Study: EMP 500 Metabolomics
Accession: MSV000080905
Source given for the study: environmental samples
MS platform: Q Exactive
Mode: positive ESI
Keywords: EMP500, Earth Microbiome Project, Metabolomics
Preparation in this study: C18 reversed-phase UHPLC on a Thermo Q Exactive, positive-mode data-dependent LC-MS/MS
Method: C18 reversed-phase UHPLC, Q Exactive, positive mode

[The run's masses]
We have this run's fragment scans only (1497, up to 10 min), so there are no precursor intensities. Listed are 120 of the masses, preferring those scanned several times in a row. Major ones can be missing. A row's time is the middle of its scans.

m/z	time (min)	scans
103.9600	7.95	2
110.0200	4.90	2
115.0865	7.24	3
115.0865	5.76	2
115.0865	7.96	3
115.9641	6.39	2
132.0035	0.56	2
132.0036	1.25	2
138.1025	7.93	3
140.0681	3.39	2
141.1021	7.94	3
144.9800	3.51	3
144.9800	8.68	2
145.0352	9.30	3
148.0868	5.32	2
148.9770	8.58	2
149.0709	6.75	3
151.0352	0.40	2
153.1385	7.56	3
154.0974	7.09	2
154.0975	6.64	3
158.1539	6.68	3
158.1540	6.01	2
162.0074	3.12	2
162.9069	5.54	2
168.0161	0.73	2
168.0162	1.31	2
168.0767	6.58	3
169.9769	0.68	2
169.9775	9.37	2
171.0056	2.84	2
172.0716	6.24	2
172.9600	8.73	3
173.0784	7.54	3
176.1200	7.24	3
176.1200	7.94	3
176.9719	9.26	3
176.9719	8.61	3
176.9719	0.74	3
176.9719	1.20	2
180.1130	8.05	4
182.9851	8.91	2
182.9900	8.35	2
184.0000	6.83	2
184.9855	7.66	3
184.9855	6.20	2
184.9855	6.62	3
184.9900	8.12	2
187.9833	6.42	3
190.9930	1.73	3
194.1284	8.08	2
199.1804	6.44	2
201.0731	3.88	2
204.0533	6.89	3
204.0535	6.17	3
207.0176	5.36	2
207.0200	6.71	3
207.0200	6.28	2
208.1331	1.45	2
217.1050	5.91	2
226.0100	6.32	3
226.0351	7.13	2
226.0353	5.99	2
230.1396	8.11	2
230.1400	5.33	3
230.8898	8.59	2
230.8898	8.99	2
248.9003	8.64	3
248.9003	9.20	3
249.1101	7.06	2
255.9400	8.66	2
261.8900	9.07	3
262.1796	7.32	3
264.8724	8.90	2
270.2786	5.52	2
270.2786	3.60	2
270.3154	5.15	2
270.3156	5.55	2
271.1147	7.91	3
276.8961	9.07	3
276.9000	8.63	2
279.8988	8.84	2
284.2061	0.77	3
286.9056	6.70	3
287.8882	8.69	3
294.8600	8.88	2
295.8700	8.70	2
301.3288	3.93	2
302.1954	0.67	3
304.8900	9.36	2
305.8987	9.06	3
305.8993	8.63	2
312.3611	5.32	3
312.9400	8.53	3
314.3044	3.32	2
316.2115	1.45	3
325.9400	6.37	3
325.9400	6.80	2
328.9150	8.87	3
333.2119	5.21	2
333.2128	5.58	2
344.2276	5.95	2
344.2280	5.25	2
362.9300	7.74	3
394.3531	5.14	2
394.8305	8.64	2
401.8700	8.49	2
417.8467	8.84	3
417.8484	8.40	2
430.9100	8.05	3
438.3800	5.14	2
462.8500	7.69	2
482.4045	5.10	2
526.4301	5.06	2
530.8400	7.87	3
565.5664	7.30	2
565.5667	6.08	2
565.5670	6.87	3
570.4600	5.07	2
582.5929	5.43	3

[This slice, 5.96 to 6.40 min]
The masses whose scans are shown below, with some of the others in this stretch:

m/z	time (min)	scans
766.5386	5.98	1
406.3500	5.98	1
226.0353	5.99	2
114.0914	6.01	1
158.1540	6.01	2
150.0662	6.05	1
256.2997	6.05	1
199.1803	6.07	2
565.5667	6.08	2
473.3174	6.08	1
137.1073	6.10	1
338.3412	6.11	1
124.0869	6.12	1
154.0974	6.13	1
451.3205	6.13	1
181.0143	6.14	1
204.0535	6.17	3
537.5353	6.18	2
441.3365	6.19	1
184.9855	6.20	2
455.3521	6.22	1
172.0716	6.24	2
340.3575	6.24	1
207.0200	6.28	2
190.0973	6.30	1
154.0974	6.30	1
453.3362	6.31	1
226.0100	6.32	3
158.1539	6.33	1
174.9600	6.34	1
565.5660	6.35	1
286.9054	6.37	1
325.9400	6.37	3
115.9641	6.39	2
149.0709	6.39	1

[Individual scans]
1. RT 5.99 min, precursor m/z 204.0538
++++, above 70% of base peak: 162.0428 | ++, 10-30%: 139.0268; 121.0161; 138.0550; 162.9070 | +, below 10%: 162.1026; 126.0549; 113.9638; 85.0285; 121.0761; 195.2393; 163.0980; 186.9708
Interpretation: Precursor loses C2H2O to 162.0428. Small ions: 138.0550 C7H8NO2+. Ranked ion formulas (unconfirmed): C8H11KN3O+ 0.27. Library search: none.

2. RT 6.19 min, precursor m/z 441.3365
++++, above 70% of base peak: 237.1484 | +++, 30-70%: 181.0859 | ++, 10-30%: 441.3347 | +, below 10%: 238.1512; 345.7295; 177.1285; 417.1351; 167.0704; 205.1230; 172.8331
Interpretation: C29H45O3+; most likely C29H44O3 as [M+H]+. No structure assigned. Estimated probability 0.79. Class: Prenol lipids.
Fragment ions:
  167.0704 = C9H11O3+
  181.0859 = C10H13O3+
  205.1230 = C13H17O2+
  237.1484 = C14H21O3+
  441.3347 = precursor
Possible structures for C29H44O3 [M+H]+ (probability):
  Vatiquinone, CC(C)=CCCC(C)=CCCC(C)=CCCC(C)(O)CCC1=C(C)C(=O)C(C)=C(C)C1=O (49%)
  COC1=C(C)C(=O)C2=C(OC3(C=C4C(C(C)C)CCC(C)C4CC3)CC2C(C)C)C1(C)C (11%)
  COC1=C(C)C(=O)C2=C(OC3(CCC45C(C)CCC(C(C)C)C4C35)CC2C(C)C)C1(C)C (11%)
  other (29%)

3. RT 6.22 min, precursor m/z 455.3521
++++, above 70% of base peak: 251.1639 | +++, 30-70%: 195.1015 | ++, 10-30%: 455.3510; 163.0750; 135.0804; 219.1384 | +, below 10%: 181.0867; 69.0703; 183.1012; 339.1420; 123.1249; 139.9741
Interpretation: Composition C30H47O3+; not identified further. Estimated probability 0.97.
Fragment ions:
  69.0703 = C5H9+
  135.0804 = C9H11O+
  163.0750 = C10H11O2+
  181.0867 = C10H13O3+
  183.1012 = C10H15O3+
  195.1015 = C11H15O3+
  219.1384 = C14H19O2+
  251.1639 = C15H23O3+
  455.3510 = precursor

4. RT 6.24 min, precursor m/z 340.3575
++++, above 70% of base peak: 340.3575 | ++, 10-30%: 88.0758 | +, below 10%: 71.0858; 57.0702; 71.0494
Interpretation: C22H46NO+; most likely C22H45NO as [M+H]+. No structure assigned. Estimated probability 0.99.
Fragment ions:
  57.0702 = C4H9+
  71.0494 = C4H7O+
  71.0858 = C5H11+
  88.0758 = C4H10NO+
  340.3575 = precursor
Possible structures for C22H45NO [M+H]+ (probability):
  N-octadecylbutanamide, CCCCCCCCCCCCCCCCCCNC(=O)CCC (47%)
  2-methyl-N-octadecylpropanamide, CCCCCCCCCCCCCCCCCCNC(=O)C(C)C (4%)
  other (49%)

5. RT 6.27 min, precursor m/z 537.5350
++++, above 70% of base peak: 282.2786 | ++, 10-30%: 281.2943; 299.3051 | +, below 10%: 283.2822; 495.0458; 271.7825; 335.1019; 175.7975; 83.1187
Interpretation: [M+H]+ of C34H68N2O2; a weak lead is N-[2-(hexadecanoylamino)ethyl]hexadecanamide, CCCCCCCCCCCCCCCC(=O)NCCNC(=O)CCCCCCCCCCCCCCC or something close to it. Estimated probability 0.68.
Fragment ions:
  281.2943 = C18H37N2+
  282.2786 = C18H36NO+
  299.3051 = C18H39N2O+

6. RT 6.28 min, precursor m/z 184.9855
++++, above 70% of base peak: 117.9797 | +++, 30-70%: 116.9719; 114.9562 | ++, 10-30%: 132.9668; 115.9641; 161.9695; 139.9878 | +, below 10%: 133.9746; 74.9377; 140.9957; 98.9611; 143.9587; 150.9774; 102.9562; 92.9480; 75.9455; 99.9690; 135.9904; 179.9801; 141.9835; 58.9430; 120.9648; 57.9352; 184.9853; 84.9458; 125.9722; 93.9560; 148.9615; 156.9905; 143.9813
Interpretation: Reads as inorganic or metal-containing ion. Estimated probability 0.80.

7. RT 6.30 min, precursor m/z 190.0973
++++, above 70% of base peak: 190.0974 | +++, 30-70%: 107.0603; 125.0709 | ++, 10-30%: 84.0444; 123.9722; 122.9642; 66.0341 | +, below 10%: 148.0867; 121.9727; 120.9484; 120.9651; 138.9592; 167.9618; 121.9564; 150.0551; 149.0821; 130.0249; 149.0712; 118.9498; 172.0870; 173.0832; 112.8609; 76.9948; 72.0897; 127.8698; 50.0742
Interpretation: C10H12N3O+; most likely C10H11N3O as [M+H]+. No structure assigned. Estimated probability 0.92.
Fragment ions:
  66.0341 = C4H4N+
  84.0444 = C4H6NO+
  107.0603 = C6H7N2+ loss of C4H5NO
  125.0709 = C6H9N2O+ loss of C4H3N
  148.0867 = C8H10N3+ loss of C2H2O
  149.0712 = C8H9N2O+ loss of C2H3N
  172.0870 = C10H10N3+ loss of H2O
  190.0974 = precursor
Possible structures for C10H11N3O [M+H]+ (probability):
  Cc1cc(C)n2c(=O)cc(C)nc2n1 (in silico) (20%)
  other (80%)

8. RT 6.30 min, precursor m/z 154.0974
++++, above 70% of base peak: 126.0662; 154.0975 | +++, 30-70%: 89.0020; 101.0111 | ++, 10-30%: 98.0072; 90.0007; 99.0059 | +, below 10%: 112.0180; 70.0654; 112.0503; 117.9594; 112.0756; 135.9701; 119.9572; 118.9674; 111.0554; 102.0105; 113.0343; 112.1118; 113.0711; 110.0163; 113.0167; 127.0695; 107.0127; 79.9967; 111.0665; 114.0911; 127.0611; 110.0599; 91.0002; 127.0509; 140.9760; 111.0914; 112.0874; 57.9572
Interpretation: C7H12N3O+; most likely C7H11N3O as [M+H]+. No structure assigned.

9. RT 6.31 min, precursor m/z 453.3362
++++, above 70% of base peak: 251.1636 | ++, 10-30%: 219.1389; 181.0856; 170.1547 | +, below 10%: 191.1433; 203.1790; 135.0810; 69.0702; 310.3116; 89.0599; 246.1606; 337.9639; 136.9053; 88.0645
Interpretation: Best ion formula, uncertain: C30H45O3+. Estimated probability 0.88.
Fragment ions:
  69.0702 = C5H9+
  135.0810 = C9H11O+
  181.0856 = C10H13O3+
  191.1433 = C13H19O+
  203.1790 = C15H23+
  219.1389 = C14H19O2+
  251.1636 = C15H23O3+

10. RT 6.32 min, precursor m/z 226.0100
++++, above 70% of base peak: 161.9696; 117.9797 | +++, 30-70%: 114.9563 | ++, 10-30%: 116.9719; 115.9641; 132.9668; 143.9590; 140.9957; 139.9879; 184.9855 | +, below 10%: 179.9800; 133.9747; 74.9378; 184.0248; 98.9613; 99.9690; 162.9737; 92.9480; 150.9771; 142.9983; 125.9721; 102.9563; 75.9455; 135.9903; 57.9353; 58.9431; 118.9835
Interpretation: Reads as inorganic or metal-containing ion. Estimated probability 0.80.

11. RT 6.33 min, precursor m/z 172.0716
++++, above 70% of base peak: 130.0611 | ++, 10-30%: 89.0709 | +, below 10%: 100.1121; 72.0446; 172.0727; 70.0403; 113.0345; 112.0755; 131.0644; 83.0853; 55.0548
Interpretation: C6H10N3O3+; most likely C6H9N3O3 as [M+H]+. No structure assigned. Estimated probability 0.91.
Fragment ions:
  72.0446 = C3H6NO+
  89.0709 = C3H9N2O+ loss of C3HNO2
  130.0611 = C4H8N3O2+ loss of C2H2O
  172.0727 = precursor
Possible structures for C6H9N3O3 [M+H]+ (probability):
  1-[2-(nitromethylidene)imidazolidin-1-yl]ethanone, CC(=O)N1CCNC1=C[N+](=O)[O-] (11%)
  other (89%)

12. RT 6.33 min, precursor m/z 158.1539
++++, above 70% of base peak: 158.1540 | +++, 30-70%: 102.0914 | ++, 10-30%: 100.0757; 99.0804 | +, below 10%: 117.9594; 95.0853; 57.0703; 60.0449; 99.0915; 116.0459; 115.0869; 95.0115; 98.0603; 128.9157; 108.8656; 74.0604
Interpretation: C9H20NO+; most likely C9H19NO as [M+H]+. No structure assigned. Estimated probability 0.93.
Fragment ions:
  57.0703 = C4H9+
  60.0449 = C2H6NO+ loss of C7H14
  74.0604 = C3H8NO+ loss of C6H12
  95.0853 = C7H11+
  99.0804 = C6H11O+ loss of C3H9N
  100.0757 = C5H10NO+ loss of C4H10
  102.0914 = C5H12NO+ loss of C4H8
  158.1540 = precursor
Possible structures for C9H19NO [M+H]+ (probability):
  N,N-dibutylformamide, CCCCN(C=O)CCCC (8%)
  N-heptylacetamide, CCCCCCCNC(C)=O (5%)
  3-methyl-N-propylpentanamide, CCCNC(=O)CC(C)CC (5%)
  other (82%)

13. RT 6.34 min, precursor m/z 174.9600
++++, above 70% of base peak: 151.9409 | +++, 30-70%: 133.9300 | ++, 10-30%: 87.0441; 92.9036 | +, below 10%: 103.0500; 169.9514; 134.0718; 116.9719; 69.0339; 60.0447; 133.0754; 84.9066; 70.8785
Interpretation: Reads as inorganic or metal-containing ion. Estimated probability 0.80.

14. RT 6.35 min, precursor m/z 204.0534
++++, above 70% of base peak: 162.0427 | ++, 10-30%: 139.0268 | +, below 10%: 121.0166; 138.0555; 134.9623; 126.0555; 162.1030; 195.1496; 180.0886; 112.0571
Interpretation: C8H11KN3O+; most likely C8H11N3O as [M+K]+. No structure assigned. Another ion of the same compound would help confirm this. Estimated probability 0.87.
Fragment ions:
  121.0166 = C4H6KN2+ loss of C4H5NO
  139.0268 = C4H8KN2O+ loss of C4H3N
  162.0427 = C6H9KN3+ loss of C2H2O

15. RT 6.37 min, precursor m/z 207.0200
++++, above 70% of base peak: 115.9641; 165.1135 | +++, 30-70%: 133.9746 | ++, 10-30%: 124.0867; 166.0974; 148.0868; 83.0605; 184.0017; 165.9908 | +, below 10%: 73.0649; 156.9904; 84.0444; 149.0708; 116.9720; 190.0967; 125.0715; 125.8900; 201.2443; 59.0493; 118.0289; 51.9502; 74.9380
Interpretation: No formula scored well. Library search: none.

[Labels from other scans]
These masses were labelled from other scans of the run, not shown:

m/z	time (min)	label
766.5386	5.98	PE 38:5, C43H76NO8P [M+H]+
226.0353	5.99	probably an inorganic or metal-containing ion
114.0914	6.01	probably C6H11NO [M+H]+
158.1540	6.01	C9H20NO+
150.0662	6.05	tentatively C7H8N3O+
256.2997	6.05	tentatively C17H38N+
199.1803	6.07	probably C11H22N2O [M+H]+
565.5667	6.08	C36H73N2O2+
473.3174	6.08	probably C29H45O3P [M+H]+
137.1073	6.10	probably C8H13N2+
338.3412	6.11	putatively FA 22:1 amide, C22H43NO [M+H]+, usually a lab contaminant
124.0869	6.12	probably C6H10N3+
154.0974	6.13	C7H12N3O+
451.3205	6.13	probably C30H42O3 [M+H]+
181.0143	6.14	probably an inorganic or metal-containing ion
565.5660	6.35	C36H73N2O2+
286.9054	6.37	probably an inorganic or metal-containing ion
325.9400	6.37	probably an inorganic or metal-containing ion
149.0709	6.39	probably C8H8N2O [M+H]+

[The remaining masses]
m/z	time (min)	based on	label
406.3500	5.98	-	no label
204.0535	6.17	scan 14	probably C8H11N3O [M+K]+
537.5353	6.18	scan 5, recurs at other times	tentatively N-[2-(hexadecanoylamino)ethyl]hexadecanamide or an isomer, C34H68N2O2 [M+H]+, usually a lab contaminant (perhaps background, or a peak's tail)
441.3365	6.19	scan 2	probably C29H44O3 [M+H]+
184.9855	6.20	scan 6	probably an inorganic or metal-containing ion
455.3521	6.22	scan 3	C30H47O3+
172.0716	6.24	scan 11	probably C6H9N3O3 [M+H]+
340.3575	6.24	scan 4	probably C22H45NO [M+H]+
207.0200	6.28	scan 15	no label
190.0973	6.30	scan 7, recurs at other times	probably C10H11N3O [M+H]+ (perhaps background, or a peak's tail)
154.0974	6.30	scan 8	probably C7H11N3O [M+H]+
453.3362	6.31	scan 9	tentatively C30H45O3+
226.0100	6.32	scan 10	probably an inorganic or metal-containing ion
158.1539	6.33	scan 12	probably C9H19NO [M+H]+
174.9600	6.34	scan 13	probably an inorganic or metal-containing ion
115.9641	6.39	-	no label